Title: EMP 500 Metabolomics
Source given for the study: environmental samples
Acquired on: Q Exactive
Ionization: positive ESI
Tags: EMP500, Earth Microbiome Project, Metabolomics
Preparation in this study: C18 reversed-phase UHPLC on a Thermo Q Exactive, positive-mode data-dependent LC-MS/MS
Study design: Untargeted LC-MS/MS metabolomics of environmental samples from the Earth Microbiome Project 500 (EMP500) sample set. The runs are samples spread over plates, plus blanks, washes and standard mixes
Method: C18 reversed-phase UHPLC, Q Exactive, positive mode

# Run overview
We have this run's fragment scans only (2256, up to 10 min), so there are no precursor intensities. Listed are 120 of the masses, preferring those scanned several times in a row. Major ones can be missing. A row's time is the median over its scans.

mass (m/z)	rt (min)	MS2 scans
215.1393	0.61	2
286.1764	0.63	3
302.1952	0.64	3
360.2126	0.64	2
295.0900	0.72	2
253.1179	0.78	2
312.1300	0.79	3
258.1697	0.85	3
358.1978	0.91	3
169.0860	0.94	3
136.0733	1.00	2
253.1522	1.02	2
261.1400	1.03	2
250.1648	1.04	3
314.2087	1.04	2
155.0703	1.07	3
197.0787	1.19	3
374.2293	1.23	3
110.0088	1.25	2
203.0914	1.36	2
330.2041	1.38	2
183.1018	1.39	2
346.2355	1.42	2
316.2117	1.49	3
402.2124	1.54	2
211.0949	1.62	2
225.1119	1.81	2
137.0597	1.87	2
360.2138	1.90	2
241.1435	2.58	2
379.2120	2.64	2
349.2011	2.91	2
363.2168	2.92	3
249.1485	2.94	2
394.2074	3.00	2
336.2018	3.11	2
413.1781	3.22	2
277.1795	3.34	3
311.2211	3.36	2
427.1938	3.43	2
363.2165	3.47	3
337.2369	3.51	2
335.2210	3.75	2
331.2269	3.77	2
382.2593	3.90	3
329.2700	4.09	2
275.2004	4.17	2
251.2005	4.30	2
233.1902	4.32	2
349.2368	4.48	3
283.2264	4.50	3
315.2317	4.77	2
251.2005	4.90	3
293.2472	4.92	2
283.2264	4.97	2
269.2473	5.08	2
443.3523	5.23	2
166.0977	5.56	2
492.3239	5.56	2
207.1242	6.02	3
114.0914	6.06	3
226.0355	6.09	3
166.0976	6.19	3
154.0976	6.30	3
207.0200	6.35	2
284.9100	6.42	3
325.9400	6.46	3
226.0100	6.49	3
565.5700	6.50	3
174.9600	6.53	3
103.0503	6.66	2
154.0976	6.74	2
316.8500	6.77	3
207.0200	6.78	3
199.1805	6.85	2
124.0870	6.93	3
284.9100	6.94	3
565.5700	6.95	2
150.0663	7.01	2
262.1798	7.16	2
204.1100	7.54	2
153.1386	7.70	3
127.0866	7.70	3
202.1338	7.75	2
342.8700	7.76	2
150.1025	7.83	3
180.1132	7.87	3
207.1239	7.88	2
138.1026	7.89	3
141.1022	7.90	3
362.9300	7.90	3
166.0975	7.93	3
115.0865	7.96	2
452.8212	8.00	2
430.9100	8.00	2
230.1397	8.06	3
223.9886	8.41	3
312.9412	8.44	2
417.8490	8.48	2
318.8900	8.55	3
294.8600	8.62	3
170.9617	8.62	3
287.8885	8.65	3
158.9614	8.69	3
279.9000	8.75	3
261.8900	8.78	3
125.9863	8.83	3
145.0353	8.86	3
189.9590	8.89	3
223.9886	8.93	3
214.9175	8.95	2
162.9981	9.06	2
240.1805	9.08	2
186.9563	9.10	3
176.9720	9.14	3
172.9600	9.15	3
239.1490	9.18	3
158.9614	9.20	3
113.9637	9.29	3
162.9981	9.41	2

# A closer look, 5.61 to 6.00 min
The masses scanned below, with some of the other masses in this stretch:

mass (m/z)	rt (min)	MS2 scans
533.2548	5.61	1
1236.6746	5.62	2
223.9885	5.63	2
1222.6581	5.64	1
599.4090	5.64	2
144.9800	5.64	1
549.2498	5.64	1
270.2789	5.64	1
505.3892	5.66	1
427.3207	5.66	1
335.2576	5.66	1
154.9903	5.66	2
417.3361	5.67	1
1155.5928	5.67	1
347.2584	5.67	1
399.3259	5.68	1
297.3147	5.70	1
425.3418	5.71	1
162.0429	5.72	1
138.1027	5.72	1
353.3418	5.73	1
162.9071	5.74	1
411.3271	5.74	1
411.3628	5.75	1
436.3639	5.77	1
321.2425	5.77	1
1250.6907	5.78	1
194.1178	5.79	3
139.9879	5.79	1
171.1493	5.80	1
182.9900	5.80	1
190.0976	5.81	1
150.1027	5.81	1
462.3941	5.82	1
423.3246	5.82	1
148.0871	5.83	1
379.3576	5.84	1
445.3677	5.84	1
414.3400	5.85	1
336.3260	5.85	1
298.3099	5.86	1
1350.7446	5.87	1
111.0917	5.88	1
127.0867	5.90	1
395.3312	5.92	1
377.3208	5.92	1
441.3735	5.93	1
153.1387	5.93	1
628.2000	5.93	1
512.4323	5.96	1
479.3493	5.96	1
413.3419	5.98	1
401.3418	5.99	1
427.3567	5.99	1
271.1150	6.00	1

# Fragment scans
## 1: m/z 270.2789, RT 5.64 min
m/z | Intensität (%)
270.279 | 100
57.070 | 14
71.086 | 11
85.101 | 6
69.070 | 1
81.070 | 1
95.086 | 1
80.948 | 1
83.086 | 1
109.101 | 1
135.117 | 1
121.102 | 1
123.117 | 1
Ion formula C17H36NO+; adduct and structure open.
Peaks:
  57.070: C4H9+
  69.070: C5H9+
  71.086: C5H11+
  81.070: C6H9+
  83.086: C6H11+
  85.101: C6H13+
  95.086: C7H11+
  109.101: C8H13+
  121.102: C9H13+
  123.117: C9H15+
  135.117: C10H15+
  270.279: precursor

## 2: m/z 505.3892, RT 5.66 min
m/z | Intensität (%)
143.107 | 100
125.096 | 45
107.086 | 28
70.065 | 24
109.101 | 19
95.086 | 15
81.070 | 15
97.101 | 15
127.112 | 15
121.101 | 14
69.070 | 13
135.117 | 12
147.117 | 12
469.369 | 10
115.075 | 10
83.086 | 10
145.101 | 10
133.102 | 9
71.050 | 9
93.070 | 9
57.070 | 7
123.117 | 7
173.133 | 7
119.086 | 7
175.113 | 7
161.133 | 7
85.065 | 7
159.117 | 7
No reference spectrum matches. Formula: undetermined. Losses from the precursor: 2 H2O to 469.369. Small ions: 173.133 C13H17+, 161.133 C12H17+, 159.117 C12H15+, 147.117 C11H15+, 145.101 C11H13+, 135.117 C10H15+, 133.102 C10H13+, 123.117 C9H15+, 121.101 C9H13+, 119.086 C9H11+, 109.101 C8H13+, 107.086 C8H11+, 97.101 C7H13+, 95.086 C7H11+, 93.070 C7H9+, 83.086 C6H11+, 81.070 C6H9+, 71.050 C4H7O+, 70.065 C4H8N+, 69.070 C5H9+, 57.070 C4H9+.

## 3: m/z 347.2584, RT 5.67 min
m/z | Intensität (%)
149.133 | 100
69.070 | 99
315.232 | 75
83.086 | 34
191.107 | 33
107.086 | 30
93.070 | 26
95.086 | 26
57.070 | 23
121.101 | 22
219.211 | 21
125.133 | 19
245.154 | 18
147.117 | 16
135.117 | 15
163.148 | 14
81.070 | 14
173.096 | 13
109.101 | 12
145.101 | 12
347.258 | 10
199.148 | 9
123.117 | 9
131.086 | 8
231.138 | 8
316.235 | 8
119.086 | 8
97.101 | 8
Likely formula C22H34O3 ([M+H]+, ion C22H35O3+).
Candidates for C22H34O3 [M+H]+, with the chance of each:
  0.43 Volemolide, COC12CCC3(C)C(CCC3C(C)C=CC(C)C(C)C)C1=CC(=O)O2
  0.06 COC(=O)C1=CC(=O)CCC2(C)C1CCC2C(C)C=CC(C)C(C)C
  0.04 Demethylincisterol A5, CC(=CC(C)C1CCC2C3=CC(=O)OC3(O)CCC21C)C(C)C(C)C
  0.47 none of these
Peaks:
  57.070: C4H9+
  69.070: C5H9+
  81.070: C6H9+
  83.086: C6H11+
  93.070: C7H9+
  95.086: C7H11+
  97.101: C7H13+
  107.086: C8H11+
  109.101: C8H13+
  119.086: C9H11+
  121.101: C9H13+
  123.117: C9H15+
  125.133: C9H17+
  131.086: C10H11+
  135.117: C10H15+
  145.101: C11H13+
  147.117: C11H15+
  149.133: C11H17+
  163.148: C12H19+
  173.096: C12H13O+
  191.107: C12H15O2+
  199.148: C15H19+
  219.211: C16H27+
  231.138: C15H19O2+
  245.154: C16H21O2+
  315.232: C21H31O2+
  347.258: precursor

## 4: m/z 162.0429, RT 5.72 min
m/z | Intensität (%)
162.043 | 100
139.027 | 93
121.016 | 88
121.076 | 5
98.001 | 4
Likely calcium adduct ion: CaC2H10N4O2+.

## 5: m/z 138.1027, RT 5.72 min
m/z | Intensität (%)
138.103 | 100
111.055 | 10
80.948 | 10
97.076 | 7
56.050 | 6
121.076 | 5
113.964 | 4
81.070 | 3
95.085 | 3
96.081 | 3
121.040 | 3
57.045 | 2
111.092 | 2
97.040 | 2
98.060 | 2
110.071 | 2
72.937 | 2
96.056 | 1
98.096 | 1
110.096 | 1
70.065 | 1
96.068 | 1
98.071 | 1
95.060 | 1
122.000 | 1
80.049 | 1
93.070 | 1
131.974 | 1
Tentative composition C7H12N3+.

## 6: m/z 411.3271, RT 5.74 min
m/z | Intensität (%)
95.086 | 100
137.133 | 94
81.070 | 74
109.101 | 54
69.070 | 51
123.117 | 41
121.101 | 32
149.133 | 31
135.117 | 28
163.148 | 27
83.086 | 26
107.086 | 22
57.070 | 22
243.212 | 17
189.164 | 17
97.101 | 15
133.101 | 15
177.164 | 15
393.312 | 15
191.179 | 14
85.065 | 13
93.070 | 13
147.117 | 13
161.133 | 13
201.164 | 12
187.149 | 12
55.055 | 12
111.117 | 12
Tentative composition C28H43O2+. A better scan would help confirm this.
Peaks:
  55.055: C4H7+
  57.070: C4H9+
  69.070: C5H9+
  81.070: C6H9+
  83.086: C6H11+
  85.065: C5H9O+
  93.070: C7H9+
  95.086: C7H11+
  97.101: C7H13+
  107.086: C8H11+
  109.101: C8H13+
  111.117: C8H15+
  121.101: C9H13+
  123.117: C9H15+
  133.101: C10H13+
  135.117: C10H15+
  137.133: C10H17+
  147.117: C11H15+
  149.133: C11H17+
  161.133: C12H17+
  163.148: C12H19+
  177.164: C13H21+
  187.149: C14H19+
  189.164: C14H21+
  191.179: C14H23+
  201.164: C15H21+
  243.212: C18H27+

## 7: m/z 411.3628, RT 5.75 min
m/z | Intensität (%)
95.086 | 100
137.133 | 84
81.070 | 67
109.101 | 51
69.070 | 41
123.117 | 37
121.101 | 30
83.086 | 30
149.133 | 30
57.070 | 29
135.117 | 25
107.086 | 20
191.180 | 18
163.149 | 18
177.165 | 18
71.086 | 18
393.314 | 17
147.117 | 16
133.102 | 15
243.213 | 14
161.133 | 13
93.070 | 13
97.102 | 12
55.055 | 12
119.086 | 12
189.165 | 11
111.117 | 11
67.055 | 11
Likely formula C29H46O ([M+H]+, ion C29H47O+).
Peaks:
  55.055: C4H7+
  57.070: C4H9+
  67.055: C5H7+
  69.070: C5H9+
  71.086: C5H11+
  81.070: C6H9+
  83.086: C6H11+
  93.070: C7H9+
  95.086: C7H11+
  97.102: C7H13+
  107.086: C8H11+
  109.101: C8H13+
  111.117: C8H15+
  119.086: C9H11+
  121.101: C9H13+
  123.117: C9H15+
  133.102: C10H13+
  135.117: C10H15+
  137.133: C10H17+
  147.117: C11H15+
  149.133: C11H17+
  161.133: C12H17+
  163.149: C12H19+
  177.165: C13H21+
  189.165: C14H21+
  191.180: C14H23+
  243.213: C18H27+

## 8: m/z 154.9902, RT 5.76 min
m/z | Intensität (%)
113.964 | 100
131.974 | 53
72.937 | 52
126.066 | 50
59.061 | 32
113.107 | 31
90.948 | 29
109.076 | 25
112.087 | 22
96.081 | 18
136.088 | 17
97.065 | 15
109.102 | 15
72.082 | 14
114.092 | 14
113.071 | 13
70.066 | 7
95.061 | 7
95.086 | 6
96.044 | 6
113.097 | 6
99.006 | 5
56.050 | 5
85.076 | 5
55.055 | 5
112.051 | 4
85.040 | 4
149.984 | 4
Likely iron adduct ion: FeC4H7N2O+.

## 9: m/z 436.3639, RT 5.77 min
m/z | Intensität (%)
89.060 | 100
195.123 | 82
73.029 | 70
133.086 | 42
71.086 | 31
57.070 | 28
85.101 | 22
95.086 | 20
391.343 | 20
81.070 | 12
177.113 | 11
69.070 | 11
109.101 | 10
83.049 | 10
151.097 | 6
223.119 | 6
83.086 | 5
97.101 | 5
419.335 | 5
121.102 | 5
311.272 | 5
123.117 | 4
Likely formula C23H46O6 ([M+NH4]+, ion C23H50NO6+).
Candidates for C23H46O6 [M+NH4]+, with the chance of each:
  0.21 CCCCCCCCCCCCCCOCCOCCOCCOCCOC=O (in silico)
  0.79 none of these
Peaks:
  57.070: C4H9+
  69.070: C5H9+
  71.086: C5H11+
  73.029: C3H5O2+
  81.070: C6H9+
  83.049: C5H7O+
  83.086: C6H11+
  85.101: C6H13+
  95.086: C7H11+
  97.101: C7H13+
  109.101: C8H13+
  121.102: C9H13+
  123.117: C9H15+
  151.097: C6H15O4+
  195.123: C8H19O5+
  223.119: C9H19O6+
  391.343: C22H47O5+
  419.335: C23H47O6+

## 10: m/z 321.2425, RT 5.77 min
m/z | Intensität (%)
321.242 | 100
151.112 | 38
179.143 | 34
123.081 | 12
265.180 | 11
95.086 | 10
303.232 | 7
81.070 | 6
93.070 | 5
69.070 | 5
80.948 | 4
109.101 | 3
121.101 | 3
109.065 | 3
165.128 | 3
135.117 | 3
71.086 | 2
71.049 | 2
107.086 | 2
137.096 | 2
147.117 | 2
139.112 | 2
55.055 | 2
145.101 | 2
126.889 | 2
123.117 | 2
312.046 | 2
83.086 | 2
Ion formula C20H33O3+; adduct and structure open.
Peaks:
  55.055: C4H7+
  69.070: C5H9+
  71.049: C4H7O+
  71.086: C5H11+
  81.070: C6H9+
  83.086: C6H11+
  93.070: C7H9+
  95.086: C7H11+
  107.086: C8H11+
  109.065: C7H9O+
  109.101: C8H13+
  121.101: C9H13+
  123.081: C8H11O+
  123.117: C9H15+
  135.117: C10H15+
  137.096: C9H13O+
  139.112: C9H15O+
  145.101: C11H13+
  147.117: C11H15+
  151.112: C10H15O+
  165.128: C11H17O+
  179.143: C12H19O+
  265.180: C16H25O3+
  303.232: C20H31O2+
  321.242: precursor

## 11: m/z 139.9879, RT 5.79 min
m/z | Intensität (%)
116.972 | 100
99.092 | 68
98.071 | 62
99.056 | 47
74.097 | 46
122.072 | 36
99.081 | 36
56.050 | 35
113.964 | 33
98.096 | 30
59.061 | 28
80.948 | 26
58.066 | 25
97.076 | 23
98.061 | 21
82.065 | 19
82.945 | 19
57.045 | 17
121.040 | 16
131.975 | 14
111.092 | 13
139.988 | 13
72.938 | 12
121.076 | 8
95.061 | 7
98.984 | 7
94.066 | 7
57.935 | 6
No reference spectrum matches. Formula: undetermined.

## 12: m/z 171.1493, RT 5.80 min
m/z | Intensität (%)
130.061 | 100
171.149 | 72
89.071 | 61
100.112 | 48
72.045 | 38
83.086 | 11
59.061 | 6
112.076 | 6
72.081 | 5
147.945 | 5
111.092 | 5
Likely formula C9H18N2O ([M+H]+, ion C9H19N2O+).
Peaks:
  59.061: C2H7N2+
  72.045: C3H6NO+
  72.081: C4H10N+
  83.086: C6H11+
  89.071: C3H9N2O+
  100.112: C6H14N+
  111.092: C6H11N2+
  112.076: C6H10NO+
  171.149: precursor

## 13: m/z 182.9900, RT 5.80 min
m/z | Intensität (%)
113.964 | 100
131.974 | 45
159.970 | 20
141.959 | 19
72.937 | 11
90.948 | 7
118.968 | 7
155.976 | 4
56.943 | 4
Likely inorganic or metal-containing ion.

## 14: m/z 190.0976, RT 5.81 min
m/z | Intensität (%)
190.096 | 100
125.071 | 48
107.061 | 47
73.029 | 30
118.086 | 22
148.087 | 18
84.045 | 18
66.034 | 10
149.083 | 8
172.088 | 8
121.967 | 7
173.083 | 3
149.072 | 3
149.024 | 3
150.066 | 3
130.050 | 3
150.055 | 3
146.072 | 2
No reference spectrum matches. Formula: undetermined. Losses from the precursor: H2O to 172.088, C2H2O to 148.087. Small ions: 107.061 C6H7N2+, 84.045 C4H6NO+, 66.034 C4H4N+.

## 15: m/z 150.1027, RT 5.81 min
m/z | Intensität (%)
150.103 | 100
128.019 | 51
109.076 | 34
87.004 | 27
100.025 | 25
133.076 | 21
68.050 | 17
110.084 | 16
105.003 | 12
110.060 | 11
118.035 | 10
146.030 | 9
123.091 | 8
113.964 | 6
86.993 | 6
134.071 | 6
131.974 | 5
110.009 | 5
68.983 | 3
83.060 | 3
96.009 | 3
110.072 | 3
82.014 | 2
Ion formula C8H12N3+; adduct and structure open.

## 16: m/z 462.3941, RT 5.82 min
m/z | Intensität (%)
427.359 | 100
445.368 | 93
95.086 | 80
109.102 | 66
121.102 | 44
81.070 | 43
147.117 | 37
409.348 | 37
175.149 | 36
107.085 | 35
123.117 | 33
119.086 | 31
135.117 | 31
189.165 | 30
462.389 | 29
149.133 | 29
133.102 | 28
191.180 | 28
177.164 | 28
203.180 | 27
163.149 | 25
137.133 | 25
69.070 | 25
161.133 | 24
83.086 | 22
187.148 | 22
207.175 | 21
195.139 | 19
Ion formula C29H52NO3+; adduct and structure open.
Peaks:
  69.070: C5H9+
  81.070: C6H9+
  83.086: C6H11+
  95.086: C7H11+
  107.085: C8H11+
  109.102: C8H13+
  119.086: C9H11+
  121.102: C9H13+
  123.117: C9H15+
  133.102: C10H13+
  135.117: C10H15+
  137.133: C10H17+
  147.117: C11H15+
  149.133: C11H17+
  161.133: C12H17+
  163.149: C12H19+
  175.149: C13H19+
  177.164: C13H21+
  187.148: C14H19+
  189.165: C14H21+
  191.180: C14H23+
  195.139: C12H19O2+
  203.180: C15H23+
  207.175: C14H23O+
  409.348: C29H45O+
  427.359: C29H47O2+
  445.368: C29H49O3+

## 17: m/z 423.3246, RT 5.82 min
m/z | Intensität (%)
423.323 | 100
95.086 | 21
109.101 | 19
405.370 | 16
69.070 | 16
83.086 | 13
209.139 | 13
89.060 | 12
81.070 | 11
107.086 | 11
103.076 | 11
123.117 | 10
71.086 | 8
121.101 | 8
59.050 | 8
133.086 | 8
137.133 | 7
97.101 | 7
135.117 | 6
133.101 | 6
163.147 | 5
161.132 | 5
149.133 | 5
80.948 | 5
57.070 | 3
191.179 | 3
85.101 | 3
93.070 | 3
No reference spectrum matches. Formula: undetermined. Small ions: 161.132 C12H17+, 149.133 C11H17+, 137.133 C10H17+, 135.117 C10H15+, 133.101 C10H13+, 123.117 C9H15+, 121.101 C9H13+, 109.101 C8H13+, 107.086 C8H11+, 97.101 C7H13+, 95.086 C7H11+, 93.070 C7H9+, 89.060 C4H9O2+, 85.101 C6H13+, 83.086 C6H11+, 81.070 C6H9+, 71.086 C5H11+, 69.070 C5H9+, 59.050 C3H7O+, 57.070 C4H9+.

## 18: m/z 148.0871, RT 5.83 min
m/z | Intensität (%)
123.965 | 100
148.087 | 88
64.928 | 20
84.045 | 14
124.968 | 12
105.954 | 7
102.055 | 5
Ion formula C8H10N3+; adduct and structure open. A better scan would help confirm this. Much of the strong signal is not assigned to this ion.

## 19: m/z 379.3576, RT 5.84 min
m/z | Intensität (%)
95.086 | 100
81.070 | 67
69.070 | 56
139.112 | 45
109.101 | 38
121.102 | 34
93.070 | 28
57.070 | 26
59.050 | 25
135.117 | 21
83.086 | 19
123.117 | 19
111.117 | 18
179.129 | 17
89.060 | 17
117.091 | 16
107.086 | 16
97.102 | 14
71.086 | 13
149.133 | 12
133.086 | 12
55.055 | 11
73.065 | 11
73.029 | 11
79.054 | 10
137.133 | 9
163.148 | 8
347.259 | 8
Ion formula C25H47O2+; adduct and structure open.
Peaks:
  55.055: C4H7+
  57.070: C4H9+
  59.050: C3H7O+
  69.070: C5H9+
  71.086: C5H11+
  73.029: C3H5O2+
  73.065: C4H9O+
  79.054: C6H7+
  81.070: C6H9+
  83.086: C6H11+
  93.070: C7H9+
  95.086: C7H11+
  97.102: C7H13+
  107.086: C8H11+
  109.101: C8H13+
  111.117: C8H15+
  117.091: C6H13O2+
  121.102: C9H13+
  123.117: C9H15+
  135.117: C10H15+
  137.133: C10H17+
  139.112: C9H15O+
  149.133: C11H17+
  163.148: C12H19+

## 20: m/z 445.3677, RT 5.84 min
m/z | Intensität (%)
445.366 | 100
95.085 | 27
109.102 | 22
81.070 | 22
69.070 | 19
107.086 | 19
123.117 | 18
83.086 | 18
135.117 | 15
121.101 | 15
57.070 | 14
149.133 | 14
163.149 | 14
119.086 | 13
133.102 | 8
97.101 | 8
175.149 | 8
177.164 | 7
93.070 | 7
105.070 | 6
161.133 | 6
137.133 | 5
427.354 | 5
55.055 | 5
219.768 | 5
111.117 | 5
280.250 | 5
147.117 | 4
Tentative composition C29H49O3+.
Peaks:
  55.055: C4H7+
  57.070: C4H9+
  69.070: C5H9+
  81.070: C6H9+
  83.086: C6H11+
  93.070: C7H9+
  95.085: C7H11+
  97.101: C7H13+
  105.070: C8H9+
  107.086: C8H11+
  109.102: C8H13+
  111.117: C8H15+
  119.086: C9H11+
  121.101: C9H13+
  123.117: C9H15+
  133.102: C10H13+
  135.117: C10H15+
  137.133: C10H17+
  147.117: C11H15+
  149.133: C11H17+
  161.133: C12H17+
  163.149: C12H19+
  175.149: C13H19+
  177.164: C13H21+
  445.366: precursor

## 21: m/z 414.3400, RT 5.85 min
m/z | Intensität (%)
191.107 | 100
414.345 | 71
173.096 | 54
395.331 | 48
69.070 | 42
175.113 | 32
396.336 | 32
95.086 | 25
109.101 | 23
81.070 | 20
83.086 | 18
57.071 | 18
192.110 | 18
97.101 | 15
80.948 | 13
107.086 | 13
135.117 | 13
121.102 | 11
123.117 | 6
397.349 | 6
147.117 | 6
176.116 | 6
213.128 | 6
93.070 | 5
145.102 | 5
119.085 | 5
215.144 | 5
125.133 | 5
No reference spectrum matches. Formula: undetermined. Small ions: 147.117 C11H15+, 145.102 C11H13+, 135.117 C10H15+, 125.133 C9H17+, 123.117 C9H15+, 121.102 C9H13+, 119.085 C9H11+, 109.101 C8H13+, 107.086 C8H11+, 97.101 C7H13+, 95.086 C7H11+, 93.070 C7H9+, 83.086 C6H11+, 81.070 C6H9+, 69.070 C5H9+, 57.071 C4H9+.

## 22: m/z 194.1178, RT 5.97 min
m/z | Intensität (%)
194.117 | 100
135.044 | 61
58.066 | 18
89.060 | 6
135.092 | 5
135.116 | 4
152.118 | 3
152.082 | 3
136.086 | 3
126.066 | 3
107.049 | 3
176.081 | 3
Ion formula C11H16NO2+; adduct and structure open.
Candidates for C11H16NO2 [M]+, with the chance of each:
  0.41 (4-carboxyphenyl)methyl-trimethylazanium, C[N+](C)(C)Cc1ccc(C(=O)O)cc1
  0.59 none of these
Peaks:
  58.066: C3H8N+
  107.049: C7H7O+
  135.044: C8H7O2+
  135.116: C10H15+
  194.117: precursor

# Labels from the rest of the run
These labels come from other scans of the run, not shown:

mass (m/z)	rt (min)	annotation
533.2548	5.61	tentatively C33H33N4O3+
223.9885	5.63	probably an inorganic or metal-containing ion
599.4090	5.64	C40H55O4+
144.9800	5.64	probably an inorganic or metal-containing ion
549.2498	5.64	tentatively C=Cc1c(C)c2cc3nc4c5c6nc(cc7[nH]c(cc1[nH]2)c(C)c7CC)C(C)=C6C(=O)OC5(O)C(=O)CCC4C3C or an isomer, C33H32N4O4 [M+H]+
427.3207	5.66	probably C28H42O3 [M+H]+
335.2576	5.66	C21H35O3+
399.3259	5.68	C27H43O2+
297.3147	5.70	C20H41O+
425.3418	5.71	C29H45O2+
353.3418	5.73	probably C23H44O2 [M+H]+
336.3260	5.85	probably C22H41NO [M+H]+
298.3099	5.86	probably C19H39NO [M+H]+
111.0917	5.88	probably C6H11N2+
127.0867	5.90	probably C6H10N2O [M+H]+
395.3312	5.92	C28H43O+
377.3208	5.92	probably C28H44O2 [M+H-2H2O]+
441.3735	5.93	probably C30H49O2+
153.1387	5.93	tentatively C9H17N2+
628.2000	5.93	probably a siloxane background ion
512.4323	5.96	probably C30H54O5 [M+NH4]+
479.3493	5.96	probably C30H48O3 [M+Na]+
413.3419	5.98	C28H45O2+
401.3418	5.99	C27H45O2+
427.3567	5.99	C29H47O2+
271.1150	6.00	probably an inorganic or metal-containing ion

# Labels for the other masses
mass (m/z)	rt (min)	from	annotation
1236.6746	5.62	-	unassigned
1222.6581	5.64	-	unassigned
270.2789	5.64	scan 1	C17H36NO+
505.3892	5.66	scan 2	unassigned
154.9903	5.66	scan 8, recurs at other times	probably an iron adduct ion (perhaps background, or a peak's tail)
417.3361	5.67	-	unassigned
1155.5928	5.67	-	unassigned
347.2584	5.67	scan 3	probably C22H34O3 [M+H]+
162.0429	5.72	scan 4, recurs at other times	probably a calcium adduct ion (perhaps background, or a peak's tail)
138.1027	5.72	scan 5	tentatively C7H12N3+
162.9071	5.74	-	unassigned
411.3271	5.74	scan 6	tentatively C28H43O2+
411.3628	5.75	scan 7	probably C29H46O [M+H]+
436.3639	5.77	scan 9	probably C23H46O6 [M+NH4]+
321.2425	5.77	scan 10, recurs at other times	C20H33O3+ (perhaps background, or a peak's tail)
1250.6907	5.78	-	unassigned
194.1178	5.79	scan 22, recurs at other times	C11H16NO2+ (perhaps background, or a peak's tail)
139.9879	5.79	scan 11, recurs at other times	unassigned (perhaps background, or a peak's tail)
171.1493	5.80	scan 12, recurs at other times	probably C9H18N2O [M+H]+ (perhaps background, or a peak's tail)
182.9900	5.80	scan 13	probably an inorganic or metal-containing ion
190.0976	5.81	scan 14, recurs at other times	unassigned (perhaps background, or a peak's tail)
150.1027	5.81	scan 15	probably C8H12N3+
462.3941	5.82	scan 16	C29H52NO3+
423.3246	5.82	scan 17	unassigned
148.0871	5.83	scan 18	probably C8H10N3+ (the spectrum may be mixed)
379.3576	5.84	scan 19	C25H47O2+
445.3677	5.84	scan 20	tentatively C29H49O3+
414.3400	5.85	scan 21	unassigned
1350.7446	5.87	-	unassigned